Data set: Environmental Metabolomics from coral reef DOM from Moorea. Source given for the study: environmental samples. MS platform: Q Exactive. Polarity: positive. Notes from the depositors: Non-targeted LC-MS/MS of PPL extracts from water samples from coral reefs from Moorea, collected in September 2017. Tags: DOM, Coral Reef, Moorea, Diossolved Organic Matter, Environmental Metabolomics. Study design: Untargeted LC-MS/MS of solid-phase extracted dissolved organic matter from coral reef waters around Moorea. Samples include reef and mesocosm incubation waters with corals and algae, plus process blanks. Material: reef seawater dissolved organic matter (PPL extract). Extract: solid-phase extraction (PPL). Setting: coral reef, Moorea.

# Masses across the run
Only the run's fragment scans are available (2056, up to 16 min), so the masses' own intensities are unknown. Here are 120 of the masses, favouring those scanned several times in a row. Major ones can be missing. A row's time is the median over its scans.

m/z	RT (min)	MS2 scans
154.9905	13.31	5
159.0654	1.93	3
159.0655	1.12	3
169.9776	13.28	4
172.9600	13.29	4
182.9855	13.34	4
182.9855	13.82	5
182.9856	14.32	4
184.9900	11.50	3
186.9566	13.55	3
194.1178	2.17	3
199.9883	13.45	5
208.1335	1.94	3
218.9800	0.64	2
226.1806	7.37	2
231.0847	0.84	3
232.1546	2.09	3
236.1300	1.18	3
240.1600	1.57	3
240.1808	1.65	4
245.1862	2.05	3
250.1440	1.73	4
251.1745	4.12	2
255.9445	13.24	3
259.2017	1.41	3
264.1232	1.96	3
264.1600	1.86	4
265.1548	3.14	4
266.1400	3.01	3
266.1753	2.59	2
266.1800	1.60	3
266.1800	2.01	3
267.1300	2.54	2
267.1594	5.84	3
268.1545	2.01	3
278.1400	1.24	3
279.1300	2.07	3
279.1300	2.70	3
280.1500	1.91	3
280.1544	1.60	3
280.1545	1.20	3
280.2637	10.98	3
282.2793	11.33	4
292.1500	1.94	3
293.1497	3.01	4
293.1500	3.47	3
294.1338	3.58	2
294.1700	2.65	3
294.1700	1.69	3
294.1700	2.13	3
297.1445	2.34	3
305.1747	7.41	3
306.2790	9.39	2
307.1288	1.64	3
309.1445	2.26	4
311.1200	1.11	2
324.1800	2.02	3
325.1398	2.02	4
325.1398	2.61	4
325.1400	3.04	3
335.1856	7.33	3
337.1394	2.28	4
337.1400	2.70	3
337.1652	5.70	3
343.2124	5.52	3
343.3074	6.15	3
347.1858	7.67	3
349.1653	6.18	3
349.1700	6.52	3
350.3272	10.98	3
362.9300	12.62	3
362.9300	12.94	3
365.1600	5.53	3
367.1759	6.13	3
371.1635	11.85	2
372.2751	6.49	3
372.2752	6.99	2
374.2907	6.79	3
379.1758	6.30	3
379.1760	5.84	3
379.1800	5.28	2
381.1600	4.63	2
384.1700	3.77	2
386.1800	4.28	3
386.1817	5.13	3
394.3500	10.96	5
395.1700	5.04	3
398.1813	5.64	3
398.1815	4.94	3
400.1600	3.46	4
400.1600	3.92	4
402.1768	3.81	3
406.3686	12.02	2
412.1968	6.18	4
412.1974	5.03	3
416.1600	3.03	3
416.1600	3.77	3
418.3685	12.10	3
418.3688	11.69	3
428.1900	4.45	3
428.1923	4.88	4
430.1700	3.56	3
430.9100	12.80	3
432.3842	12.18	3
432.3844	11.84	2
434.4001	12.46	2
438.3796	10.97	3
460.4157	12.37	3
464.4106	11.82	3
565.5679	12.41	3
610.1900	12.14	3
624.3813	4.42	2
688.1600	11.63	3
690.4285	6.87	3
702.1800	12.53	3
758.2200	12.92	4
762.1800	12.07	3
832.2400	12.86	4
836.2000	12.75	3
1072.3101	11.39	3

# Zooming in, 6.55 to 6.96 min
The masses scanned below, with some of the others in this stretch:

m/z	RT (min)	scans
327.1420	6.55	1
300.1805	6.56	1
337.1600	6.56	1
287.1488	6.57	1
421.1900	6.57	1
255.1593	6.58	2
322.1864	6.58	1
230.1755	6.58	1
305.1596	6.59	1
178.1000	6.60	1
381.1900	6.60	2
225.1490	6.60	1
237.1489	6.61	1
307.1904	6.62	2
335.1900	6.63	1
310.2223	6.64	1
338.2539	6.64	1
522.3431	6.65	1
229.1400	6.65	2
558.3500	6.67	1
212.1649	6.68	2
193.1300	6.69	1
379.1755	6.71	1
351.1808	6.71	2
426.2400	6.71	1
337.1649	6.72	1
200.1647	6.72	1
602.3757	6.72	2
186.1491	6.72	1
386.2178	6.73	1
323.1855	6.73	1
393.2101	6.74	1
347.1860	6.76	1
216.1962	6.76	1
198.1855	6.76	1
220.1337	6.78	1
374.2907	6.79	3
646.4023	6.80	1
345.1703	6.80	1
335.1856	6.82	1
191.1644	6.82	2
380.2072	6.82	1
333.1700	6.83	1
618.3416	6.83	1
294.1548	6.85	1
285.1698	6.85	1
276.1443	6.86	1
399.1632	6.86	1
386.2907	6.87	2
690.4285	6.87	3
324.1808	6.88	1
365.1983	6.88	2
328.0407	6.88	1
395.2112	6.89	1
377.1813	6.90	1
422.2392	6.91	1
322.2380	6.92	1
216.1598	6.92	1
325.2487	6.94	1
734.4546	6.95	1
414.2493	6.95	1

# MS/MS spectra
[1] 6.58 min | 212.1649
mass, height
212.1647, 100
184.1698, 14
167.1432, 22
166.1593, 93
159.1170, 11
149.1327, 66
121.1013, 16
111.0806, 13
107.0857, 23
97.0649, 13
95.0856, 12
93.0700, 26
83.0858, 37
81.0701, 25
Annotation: Composition C12H22NO2+; not identified further. (p = 1.00).
Peaks: 81.0701 C6H9+ | 83.0858 C6H11+ | 93.0700 C7H9+ | 95.0856 C7H11+ | 97.0649 C6H9O+ | 107.0857 C8H11+ | 111.0806 C7H11O+ | 121.1013 C9H13+ | 149.1327 C11H17+ | 159.1170 C12H15+ | 166.1593 C11H20N+ | 167.1432 C11H19O+ | 184.1698 C11H22NO+ | 212.1647 C12H22NO2+ precursor

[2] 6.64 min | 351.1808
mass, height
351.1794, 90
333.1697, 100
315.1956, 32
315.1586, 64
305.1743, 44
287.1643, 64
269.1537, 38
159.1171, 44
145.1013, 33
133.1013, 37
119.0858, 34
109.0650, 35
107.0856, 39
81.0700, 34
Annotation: C19H27O6+; most likely C19H26O6 as [M+H]+. No structure assigned. (p = 0.92).
Peaks: 81.0700 C6H9+ | 107.0856 C8H11+ | 109.0650 C7H9O+ | 119.0858 C9H11+ | 133.1013 C10H13+ | 145.1013 C11H13+ | 159.1171 C12H15+ | 269.1537 C18H21O2+ | 287.1643 C18H23O3+ | 305.1743 C18H25O4+ | 315.1586 C19H23O4+ | 333.1697 C19H25O5+ | 351.1794 C19H27O6+ precursor

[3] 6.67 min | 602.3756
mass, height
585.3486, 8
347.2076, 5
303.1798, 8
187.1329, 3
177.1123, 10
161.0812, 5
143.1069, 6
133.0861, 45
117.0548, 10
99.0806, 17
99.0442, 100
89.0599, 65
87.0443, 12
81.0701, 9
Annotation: C27H56NO13+; most likely C27H52O13 as [M+NH4]+. No structure assigned. (p = 1.00).
Peaks: 81.0701 C6H9+ | 87.0443 C4H7O2+ | 89.0599 C4H9O2+ | 99.0442 C5H7O2+ | 99.0806 C6H11O+ | 117.0548 C5H9O3+ | 133.0861 C6H13O3+ | 143.1069 C8H15O2+ | 161.0812 C7H13O4+ | 177.1123 C8H17O4+ | 303.1798 C15H27O6+ | 585.3486 C27H53O13+

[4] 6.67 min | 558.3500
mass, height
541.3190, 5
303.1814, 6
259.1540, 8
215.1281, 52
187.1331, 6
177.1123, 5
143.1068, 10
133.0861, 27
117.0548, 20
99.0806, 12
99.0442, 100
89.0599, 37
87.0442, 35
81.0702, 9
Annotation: C25H52NO12+; most likely C25H48O12 as [M+NH4]+. No structure assigned. (p = 0.95).
Peaks: 81.0702 C6H9+ | 87.0442 C4H7O2+ | 89.0599 C4H9O2+ | 99.0442 C5H7O2+ | 99.0806 C6H11O+ | 117.0548 C5H9O3+ | 133.0861 C6H13O3+ | 143.1068 C8H15O2+ | 177.1123 C8H17O4+ | 187.1331 C10H19O3+ | 215.1281 C11H19O4+ | 259.1540 C13H23O5+ | 303.1814 C15H27O6+

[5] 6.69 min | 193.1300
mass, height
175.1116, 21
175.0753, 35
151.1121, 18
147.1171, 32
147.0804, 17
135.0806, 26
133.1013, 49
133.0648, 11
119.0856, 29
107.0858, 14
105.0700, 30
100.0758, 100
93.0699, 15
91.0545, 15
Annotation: By mass alone: 100.0758 C5H10NO+. Formula: undetermined. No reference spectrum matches.

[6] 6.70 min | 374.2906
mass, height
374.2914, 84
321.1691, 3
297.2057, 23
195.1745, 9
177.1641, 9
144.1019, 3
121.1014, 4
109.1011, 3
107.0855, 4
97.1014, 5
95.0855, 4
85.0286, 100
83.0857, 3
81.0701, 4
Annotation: Lipid: CAR 13:0;O (C20H39NO5, [M+H]+).
Peaks: 81.0701 C6H9+ | 85.0286 C4H5O2+ | 95.0855 C7H11+ | 97.1014 C7H13+ | 177.1641 C13H21+ | 195.1745 C13H23O+ | 297.2057 C17H29O4+ | 374.2914 C20H40NO5+ precursor

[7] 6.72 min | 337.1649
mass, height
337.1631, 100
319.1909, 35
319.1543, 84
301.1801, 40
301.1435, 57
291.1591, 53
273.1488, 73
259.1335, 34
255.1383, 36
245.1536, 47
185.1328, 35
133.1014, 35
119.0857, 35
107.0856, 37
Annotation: C18H25O6+; most likely C18H24O6 as [M+H]+. No structure assigned. (p = 0.98).
Peaks: 107.0856 C8H11+ | 119.0857 C9H11+ | 133.1014 C10H13+ | 185.1328 C14H17+ | 245.1536 C16H21O2+ | 255.1383 C17H19O2+ | 259.1335 C16H19O3+ | 273.1488 C17H21O3+ | 291.1591 C17H23O4+ | 301.1435 C18H21O4+ | 319.1543 C18H23O5+ | 337.1631 C18H25O6+ precursor

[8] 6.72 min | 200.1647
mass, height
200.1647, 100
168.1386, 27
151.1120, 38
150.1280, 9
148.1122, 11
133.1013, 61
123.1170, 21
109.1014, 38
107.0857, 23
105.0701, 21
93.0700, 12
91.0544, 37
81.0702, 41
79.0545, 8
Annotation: Composition C11H22NO2+; not identified further. (p = 1.00).
Peaks: 79.0545 C6H7+ | 81.0702 C6H9+ | 91.0544 C7H7+ | 93.0700 C7H9+ | 105.0701 C8H9+ | 107.0857 C8H11+ | 109.1014 C8H13+ | 123.1170 C9H15+ | 133.1013 C10H13+ | 148.1122 C10H14N+ | 150.1280 C10H16N+ | 151.1120 C10H15O+ | 168.1386 C10H18NO+ | 200.1647 C11H22NO2+ precursor

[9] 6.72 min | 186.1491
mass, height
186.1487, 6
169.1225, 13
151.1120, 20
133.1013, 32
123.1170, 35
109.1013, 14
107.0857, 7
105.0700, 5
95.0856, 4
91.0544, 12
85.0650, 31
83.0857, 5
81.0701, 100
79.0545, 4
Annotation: Composition C10H20NO2+; not identified further. (p = 1.00).
Peaks: 81.0701 C6H9+ | 83.0857 C6H11+ | 85.0650 C5H9O+ | 91.0544 C7H7+ | 105.0700 C8H9+ | 107.0857 C8H11+ | 109.1013 C8H13+ | 123.1170 C9H15+ | 133.1013 C10H13+ | 151.1120 C10H15O+ | 169.1225 C10H17O2+ | 186.1487 C10H20NO2+ precursor

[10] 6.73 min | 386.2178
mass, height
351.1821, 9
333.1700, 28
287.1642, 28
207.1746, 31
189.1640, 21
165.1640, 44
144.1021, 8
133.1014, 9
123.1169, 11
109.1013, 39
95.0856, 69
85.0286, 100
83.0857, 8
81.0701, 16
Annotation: Tentative composition C19H32NO7+. (p = 0.84).
Peaks: 81.0701 C6H9+ | 83.0857 C6H11+ | 85.0286 C4H5O2+ | 95.0856 C7H11+ | 109.1013 C8H13+ | 123.1169 C9H15+ | 133.1014 C10H13+ | 144.1021 C7H14NO2+ | 165.1640 C12H21+ | 189.1640 C14H21+ | 207.1746 C14H23O+ | 287.1642 C18H23O3+ | 333.1700 C19H25O5+

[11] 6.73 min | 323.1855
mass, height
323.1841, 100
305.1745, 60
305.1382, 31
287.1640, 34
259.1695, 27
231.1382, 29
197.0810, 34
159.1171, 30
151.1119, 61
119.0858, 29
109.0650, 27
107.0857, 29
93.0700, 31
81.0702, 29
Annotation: Composition C18H27O5+; not identified further. (p = 0.97).
Peaks: 81.0702 C6H9+ | 93.0700 C7H9+ | 107.0857 C8H11+ | 109.0650 C7H9O+ | 119.0858 C9H11+ | 151.1119 C10H15O+ | 159.1171 C12H15+ | 197.0810 C10H13O4+ | 231.1382 C15H19O2+ | 259.1695 C17H23O2+ | 287.1640 C18H23O3+ | 305.1745 C18H25O4+ | 323.1841 C18H27O5+ precursor

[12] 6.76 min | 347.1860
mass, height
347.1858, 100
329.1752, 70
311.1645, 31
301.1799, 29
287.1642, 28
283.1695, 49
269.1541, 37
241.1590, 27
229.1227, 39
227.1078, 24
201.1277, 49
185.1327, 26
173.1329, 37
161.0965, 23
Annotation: Composition C20H27O5+; not identified further. (p = 1.00).
Peaks: 161.0965 C11H13O+ | 173.1329 C13H17+ | 185.1327 C14H17+ | 201.1277 C14H17O+ | 227.1078 C15H15O2+ | 229.1227 C15H17O2+ | 241.1590 C17H21O+ | 269.1541 C18H21O2+ | 283.1695 C19H23O2+ | 287.1642 C18H23O3+ | 301.1799 C19H25O3+ | 311.1645 C20H23O3+ | 329.1752 C20H25O4+ | 347.1858 C20H27O5+ precursor

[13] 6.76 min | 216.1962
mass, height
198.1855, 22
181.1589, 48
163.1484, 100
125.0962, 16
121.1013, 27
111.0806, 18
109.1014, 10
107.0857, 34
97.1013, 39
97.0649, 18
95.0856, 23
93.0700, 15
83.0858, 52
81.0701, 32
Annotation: Composition C12H26NO2+; not identified further. (p = 1.00).
Peaks: 81.0701 C6H9+ | 83.0858 C6H11+ | 93.0700 C7H9+ | 95.0856 C7H11+ | 97.0649 C6H9O+ | 97.1013 C7H13+ | 107.0857 C8H11+ | 109.1014 C8H13+ | 111.0806 C7H11O+ | 121.1013 C9H13+ | 163.1484 C12H19+ | 181.1589 C12H21O+ | 198.1855 C12H24NO+

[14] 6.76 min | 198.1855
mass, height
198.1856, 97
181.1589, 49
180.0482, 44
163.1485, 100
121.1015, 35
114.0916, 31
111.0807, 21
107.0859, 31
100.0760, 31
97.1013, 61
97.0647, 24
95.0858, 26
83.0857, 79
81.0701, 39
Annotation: Composition C12H24NO+; not identified further. (p = 1.00).
Peaks: 81.0701 C6H9+ | 83.0857 C6H11+ | 95.0858 C7H11+ | 97.0647 C6H9O+ | 97.1013 C7H13+ | 100.0760 C5H10NO+ | 107.0859 C8H11+ | 111.0807 C7H11O+ | 114.0916 C6H12NO+ | 121.1015 C9H13+ | 163.1485 C12H19+ | 181.1589 C12H21O+ | 198.1856 C12H24NO+ precursor

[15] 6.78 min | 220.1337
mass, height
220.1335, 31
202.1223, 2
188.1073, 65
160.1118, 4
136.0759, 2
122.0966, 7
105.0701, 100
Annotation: C13H18NO2+; most likely C13H17NO2 as [M+H]+. No structure assigned. (p = 0.75).
Peaks: 105.0701 C8H9+ | 122.0966 C8H12N+ | 188.1073 C12H14NO+ | 220.1335 C13H18NO2+ precursor

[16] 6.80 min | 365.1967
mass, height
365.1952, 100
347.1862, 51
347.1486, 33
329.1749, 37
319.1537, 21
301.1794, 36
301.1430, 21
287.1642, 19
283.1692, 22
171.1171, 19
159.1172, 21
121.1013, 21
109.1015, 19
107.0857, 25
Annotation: C20H29O6+; most likely C20H28O6 as [M+H]+. No structure assigned. (p = 0.95).
Peaks: 107.0857 C8H11+ | 109.1015 C8H13+ | 121.1013 C9H13+ | 159.1172 C12H15+ | 171.1171 C13H15+ | 283.1692 C19H23O2+ | 287.1642 C18H23O3+ | 301.1430 C18H21O4+ | 301.1794 C19H25O3+ | 319.1537 C18H23O5+ | 329.1749 C20H25O4+ | 347.1862 C20H27O5+ | 365.1952 C20H29O6+ precursor

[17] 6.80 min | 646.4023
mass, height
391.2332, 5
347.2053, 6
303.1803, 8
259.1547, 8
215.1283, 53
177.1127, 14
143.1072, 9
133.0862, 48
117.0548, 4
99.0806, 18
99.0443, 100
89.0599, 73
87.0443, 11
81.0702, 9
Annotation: C29H60NO14+; most likely C29H56O14 as [M+NH4]+. No structure assigned. (p = 0.97). Class: Carboxylic acids and derivatives.
Candidates for C29H56O14 [M+NH4]+, with the chance of each: C#CCOCCOCCOCCOCCOCCOCCOCCOCCOCCOCCOCCOCCOCCO (21%) | other (79%)
Peaks: 81.0702 C6H9+ | 87.0443 C4H7O2+ | 89.0599 C4H9O2+ | 99.0443 C5H7O2+ | 99.0806 C6H11O+ | 117.0548 C5H9O3+ | 133.0862 C6H13O3+ | 143.1072 C8H15O2+ | 177.1127 C8H17O4+ | 215.1283 C11H19O4+ | 259.1547 C13H23O5+ | 303.1803 C15H27O6+

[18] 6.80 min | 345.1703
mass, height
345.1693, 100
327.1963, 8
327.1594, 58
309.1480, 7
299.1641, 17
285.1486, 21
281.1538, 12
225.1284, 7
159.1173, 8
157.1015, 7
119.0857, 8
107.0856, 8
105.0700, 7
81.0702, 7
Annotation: Composition C20H25O5+; not identified further. (p = 1.00).
Peaks: 81.0702 C6H9+ | 105.0700 C8H9+ | 107.0856 C8H11+ | 119.0857 C9H11+ | 157.1015 C12H13+ | 159.1173 C12H15+ | 225.1284 C16H17O+ | 281.1538 C19H21O2+ | 285.1486 C18H21O3+ | 299.1641 C19H23O3+ | 309.1480 C20H21O3+ | 327.1594 C20H23O4+ | 345.1693 C20H25O5+ precursor

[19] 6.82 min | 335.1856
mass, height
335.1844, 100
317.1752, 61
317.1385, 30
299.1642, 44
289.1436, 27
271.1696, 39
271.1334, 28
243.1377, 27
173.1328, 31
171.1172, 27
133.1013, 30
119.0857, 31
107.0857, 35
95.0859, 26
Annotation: Composition C19H27O5+; not identified further. (p = 1.00).
Peaks: 95.0859 C7H11+ | 107.0857 C8H11+ | 119.0857 C9H11+ | 133.1013 C10H13+ | 171.1172 C13H15+ | 173.1328 C13H17+ | 243.1377 C16H19O2+ | 271.1334 C17H19O3+ | 271.1696 C18H23O2+ | 289.1436 C17H21O4+ | 299.1642 C19H23O3+ | 317.1752 C19H25O4+ | 335.1844 C19H27O5+ precursor

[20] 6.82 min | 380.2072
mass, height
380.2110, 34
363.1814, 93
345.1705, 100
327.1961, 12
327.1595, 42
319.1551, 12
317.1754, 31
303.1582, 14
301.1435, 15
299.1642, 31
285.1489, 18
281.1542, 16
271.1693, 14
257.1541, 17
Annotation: Composition C20H30NO6+; not identified further. (p = 1.00).
Peaks: 257.1541 C17H21O2+ | 271.1693 C18H23O2+ | 281.1542 C19H21O2+ | 285.1489 C18H21O3+ | 299.1642 C19H23O3+ | 301.1435 C18H21O4+ | 317.1754 C19H25O4+ | 319.1551 C18H23O5+ | 327.1595 C20H23O4+ | 345.1705 C20H25O5+ | 363.1814 C20H27O6+ | 380.2110 C20H30NO6+ precursor

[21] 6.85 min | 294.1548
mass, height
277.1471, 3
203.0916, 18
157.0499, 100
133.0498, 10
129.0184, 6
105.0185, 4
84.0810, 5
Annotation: [M+NH4]+ of Triethyl citrate (C12H20O7); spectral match. CCOC(=O)CC(O)(CC(=O)OCC)C(=O)OCC. Belongs to Organic acids and derivatives / Carboxylic acids and derivatives.
Peaks: 105.0185 C3H5O4+ | 129.0184 C5H5O4+ | 133.0498 C5H9O4+ | 157.0499 C7H9O4+ | 203.0916 C9H15O5+

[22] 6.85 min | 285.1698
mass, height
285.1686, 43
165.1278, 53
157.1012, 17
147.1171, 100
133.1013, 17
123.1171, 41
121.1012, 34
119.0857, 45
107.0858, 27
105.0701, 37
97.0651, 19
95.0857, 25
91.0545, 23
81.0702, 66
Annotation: Composition C15H25O5+; not identified further. (p = 0.99).
Peaks: 81.0702 C6H9+ | 91.0545 C7H7+ | 95.0857 C7H11+ | 97.0651 C6H9O+ | 105.0701 C8H9+ | 107.0858 C8H11+ | 119.0857 C9H11+ | 121.1012 C9H13+ | 123.1171 C9H15+ | 133.1013 C10H13+ | 147.1171 C11H15+ | 157.1012 C12H13+ | 165.1278 C11H17O+ | 285.1686 C15H25O5+ precursor

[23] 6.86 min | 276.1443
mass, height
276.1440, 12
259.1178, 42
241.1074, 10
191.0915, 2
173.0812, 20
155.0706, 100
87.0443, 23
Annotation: Composition C12H22NO6+; not identified further. (p = 1.00).
Peaks: 87.0443 C4H7O2+ | 155.0706 C8H11O3+ | 173.0812 C8H13O4+ | 241.1074 C12H17O5+ | 259.1178 C12H19O6+ | 276.1440 C12H22NO6+ precursor

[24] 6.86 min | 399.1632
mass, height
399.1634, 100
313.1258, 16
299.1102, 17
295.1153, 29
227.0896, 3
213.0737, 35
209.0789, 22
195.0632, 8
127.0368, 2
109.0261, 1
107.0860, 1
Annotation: C17H28NaO9+; most likely C17H28O9 as [M+Na]+. No structure assigned. (p = 0.98). Class: Carboxylic acids and derivatives.
Candidates for C17H28O9 [M+Na]+, with the chance of each: COC(=O)CC(C)OC(=O)CC(C)OC(=O)CC(C)OC(=O)CC(C)O (in silico) (20%) | other (80%)
Peaks: 127.0368 C4H8NaO3+ | 195.0632 C8H12NaO4+ | 209.0789 C9H14NaO4+ | 213.0737 C8H14NaO5+ | 227.0896 C9H16NaO5+ | 295.1153 C13H20NaO6+ | 299.1102 C12H20NaO7+ | 313.1258 C13H22NaO7+ | 399.1634 C17H28NaO9+ precursor

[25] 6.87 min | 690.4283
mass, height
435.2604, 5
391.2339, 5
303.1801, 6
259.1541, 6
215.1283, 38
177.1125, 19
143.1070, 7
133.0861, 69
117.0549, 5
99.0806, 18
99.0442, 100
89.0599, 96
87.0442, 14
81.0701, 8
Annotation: C31H64NO15+; most likely C31H60O15 as [M+NH4]+. No structure assigned. (p = 0.98).
Candidates for C31H60O15 [M+NH4]+, with the chance of each: C#CCOCCOCCOCCOCCOCCOCCOCCOCCOCCOCCOCCOCCOCCOCCO (19%) | C=CC(=O)OCCOCCOCCOCCOCCOCCOCCOCCOCCOCCOCCOCCOCCOCC (6%) | other (75%)
Peaks: 81.0701 C6H9+ | 87.0442 C4H7O2+ | 89.0599 C4H9O2+ | 99.0442 C5H7O2+ | 99.0806 C6H11O+ | 117.0549 C5H9O3+ | 133.0861 C6H13O3+ | 143.1070 C8H15O2+ | 177.1125 C8H17O4+ | 215.1283 C11H19O4+ | 259.1541 C13H23O5+ | 303.1801 C15H27O6+

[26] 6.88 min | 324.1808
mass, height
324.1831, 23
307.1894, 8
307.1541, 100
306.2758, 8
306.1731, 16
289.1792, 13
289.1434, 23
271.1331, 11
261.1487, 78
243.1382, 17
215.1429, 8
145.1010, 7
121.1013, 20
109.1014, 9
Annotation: Composition C17H26NO5+; not identified further. (p = 1.00).
Peaks: 109.1014 C8H13+ | 121.1013 C9H13+ | 145.1010 C11H13+ | 215.1429 C15H19O+ | 243.1382 C16H19O2+ | 261.1487 C16H21O3+ | 271.1331 C17H19O3+ | 289.1434 C17H21O4+ | 307.1541 C17H23O5+ | 324.1831 C17H26NO5+ precursor

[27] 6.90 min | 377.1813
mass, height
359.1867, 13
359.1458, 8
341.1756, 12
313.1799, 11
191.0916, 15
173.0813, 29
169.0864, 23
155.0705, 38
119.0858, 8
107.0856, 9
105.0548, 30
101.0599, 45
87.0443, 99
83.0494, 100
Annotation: Elutes with scan 24, and together they fit one molecule, C17H28O9, as [M+Na]+ there and [M+H]+ here. The ion is then C17H29O9+.
Peaks: 83.0494 C5H7O+ | 87.0443 C4H7O2+ | 101.0599 C5H9O2+ | 105.0548 C4H9O3+ | 107.0856 C8H11+ | 119.0858 C9H11+ | 155.0705 C8H11O3+ | 169.0864 C9H13O3+ | 173.0813 C8H13O4+ | 191.0916 C8H15O5+

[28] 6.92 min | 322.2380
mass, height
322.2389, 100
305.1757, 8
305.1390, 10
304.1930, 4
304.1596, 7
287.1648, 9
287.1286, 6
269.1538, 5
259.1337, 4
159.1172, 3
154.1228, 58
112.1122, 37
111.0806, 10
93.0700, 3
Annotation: Composition C19H32NO3+; not identified further. (p = 0.97).
Peaks: 93.0700 C7H9+ | 111.0806 C7H11O+ | 112.1122 C7H14N+ | 154.1228 C9H16NO+ | 159.1172 C12H15+ | 322.2389 C19H32NO3+ precursor

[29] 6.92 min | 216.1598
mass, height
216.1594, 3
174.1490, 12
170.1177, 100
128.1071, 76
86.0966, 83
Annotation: C11H21NO3, seen as [M+H]+; assigned to Ethyl 3-(N-butylacetamido)propionate, CCCCN(CCC(=O)OCC)C(C)=O. (p = 0.96). Class: Carboxylic acids and derivatives.
Candidates for C11H21NO3 [M+H]+, with the chance of each: Ethyl 3-(N-butylacetamido)propionate, CCCCN(CCC(=O)OCC)C(C)=O (96%) | other (4%)
Peaks: 86.0966 C5H12N+ | 128.1071 C7H14NO+ (piece *CN(CCCC)C(C)=O) | 170.1177 C9H16NO2+ | 174.1490 C9H20NO2+ | 216.1594 C11H22NO3+ precursor

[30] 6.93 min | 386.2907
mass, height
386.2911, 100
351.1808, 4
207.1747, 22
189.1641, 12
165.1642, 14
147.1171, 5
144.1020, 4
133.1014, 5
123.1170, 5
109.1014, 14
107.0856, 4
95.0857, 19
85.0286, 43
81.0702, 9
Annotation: Lipid: CAR 14:1;O (C21H39NO5, [M+H]+). Only the carbons, unsaturation and extra oxygens of the chain are known.
Peaks: 81.0702 C6H9+ | 85.0286 C4H5O2+ | 95.0857 C7H11+ | 107.0856 C8H11+ | 109.1014 C8H13+ | 123.1170 C9H15+ | 133.1014 C10H13+ | 144.1020 C7H14NO2+ | 147.1171 C11H15+ | 165.1642 C12H21+ | 189.1641 C14H21+ | 207.1747 C14H23O+ | 386.2911 C21H40NO5+ precursor

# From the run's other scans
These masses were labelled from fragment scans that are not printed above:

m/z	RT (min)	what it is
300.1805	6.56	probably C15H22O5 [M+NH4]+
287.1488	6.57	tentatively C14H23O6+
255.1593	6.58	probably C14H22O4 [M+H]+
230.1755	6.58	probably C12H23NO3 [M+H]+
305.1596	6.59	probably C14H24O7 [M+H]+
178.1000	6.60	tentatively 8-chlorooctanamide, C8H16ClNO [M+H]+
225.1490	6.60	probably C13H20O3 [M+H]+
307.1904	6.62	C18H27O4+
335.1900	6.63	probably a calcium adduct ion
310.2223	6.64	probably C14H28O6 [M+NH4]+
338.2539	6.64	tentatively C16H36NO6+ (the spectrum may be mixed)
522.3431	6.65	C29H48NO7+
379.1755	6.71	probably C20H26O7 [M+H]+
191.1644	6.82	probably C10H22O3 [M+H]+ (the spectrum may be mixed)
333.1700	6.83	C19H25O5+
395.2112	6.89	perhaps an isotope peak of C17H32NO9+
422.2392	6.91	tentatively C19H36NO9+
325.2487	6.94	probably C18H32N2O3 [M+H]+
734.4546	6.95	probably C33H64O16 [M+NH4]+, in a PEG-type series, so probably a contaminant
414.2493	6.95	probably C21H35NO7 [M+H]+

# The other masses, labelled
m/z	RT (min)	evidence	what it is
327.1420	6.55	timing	probably [M+Na]+ of the molecule that gives 305.1596 (C14H24O7)
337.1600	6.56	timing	probably [M+2Na-H]+ of the molecule that gives 310.2223 (C14H28O6)
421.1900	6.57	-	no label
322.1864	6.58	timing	probably [M+NH4]+ of the molecule that gives 305.1596 (C14H24O7)
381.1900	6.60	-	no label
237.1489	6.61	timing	probably [M+H-H2O]+ of the molecule that gives 255.1593 (C14H22O4)
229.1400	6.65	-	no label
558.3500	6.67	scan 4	probably C25H48O12 [M+NH4]+, in a PEG-type series, so probably a contaminant
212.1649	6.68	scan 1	C12H22NO2+
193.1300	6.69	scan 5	no label
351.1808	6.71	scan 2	probably C19H26O6 [M+H]+
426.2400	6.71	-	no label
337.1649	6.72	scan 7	probably C18H24O6 [M+H]+
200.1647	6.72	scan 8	C11H22NO2+
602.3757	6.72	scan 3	probably C27H52O13 [M+NH4]+, in a PEG-type series, so probably a contaminant
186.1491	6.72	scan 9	C10H20NO2+
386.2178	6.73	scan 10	tentatively C19H32NO7+
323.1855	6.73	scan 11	C18H27O5+
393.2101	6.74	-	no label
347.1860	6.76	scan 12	C20H27O5+
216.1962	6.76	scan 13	C12H26NO2+
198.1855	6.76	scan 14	C12H24NO+
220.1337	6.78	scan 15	probably C13H17NO2 [M+H]+
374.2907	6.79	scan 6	CAR 13:0;O, C20H39NO5 [M+H]+
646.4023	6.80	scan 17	probably C29H56O14 [M+NH4]+, in a PEG-type series, so probably a contaminant
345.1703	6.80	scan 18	C20H25O5+
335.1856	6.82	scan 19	C19H27O5+
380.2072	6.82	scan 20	C20H30NO6+
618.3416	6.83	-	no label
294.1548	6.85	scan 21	putatively Triethyl citrate, C12H20O7 [M+NH4]+, usually a lab contaminant
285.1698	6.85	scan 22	C15H25O5+
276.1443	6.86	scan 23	C12H22NO6+
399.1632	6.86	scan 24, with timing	probably [M+Na]+ of the molecule that gives 377.1813 (C17H28O9)
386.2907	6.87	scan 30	CAR 14:1;O, C21H39NO5 [M+H]+
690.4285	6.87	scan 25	probably C31H60O15 [M+NH4]+, in a PEG-type series, so probably a contaminant
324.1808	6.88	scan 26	C17H26NO5+
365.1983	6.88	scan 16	probably C20H28O6 [M+H]+
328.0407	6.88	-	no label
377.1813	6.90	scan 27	probably C17H28O9 [M+H]+
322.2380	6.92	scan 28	C19H32NO3+
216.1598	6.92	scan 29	Ethyl 3-(N-butylacetamido)propionate, C11H21NO3 [M+H]+

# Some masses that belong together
- At 6.58 min, 2 masses probably come from one molecule, C14H22O4: 255.1593 [M+H]+ and 237.1489 [M+H-H2O]+.
- At 6.59 min, 3 masses probably come from one molecule, C14H24O7: 305.1596 [M+H]+, 327.1420 [M+Na]+ and 322.1864 [M+NH4]+.
- At 6.64 min, 2 masses probably come from one molecule, C14H28O6: 310.2223 [M+NH4]+ and 337.1600 [M+2Na-H]+.
- At 6.90 min, 2 masses probably come from one molecule, C17H28O9: 377.1813 [M+H]+ and 399.1632 [M+Na]+.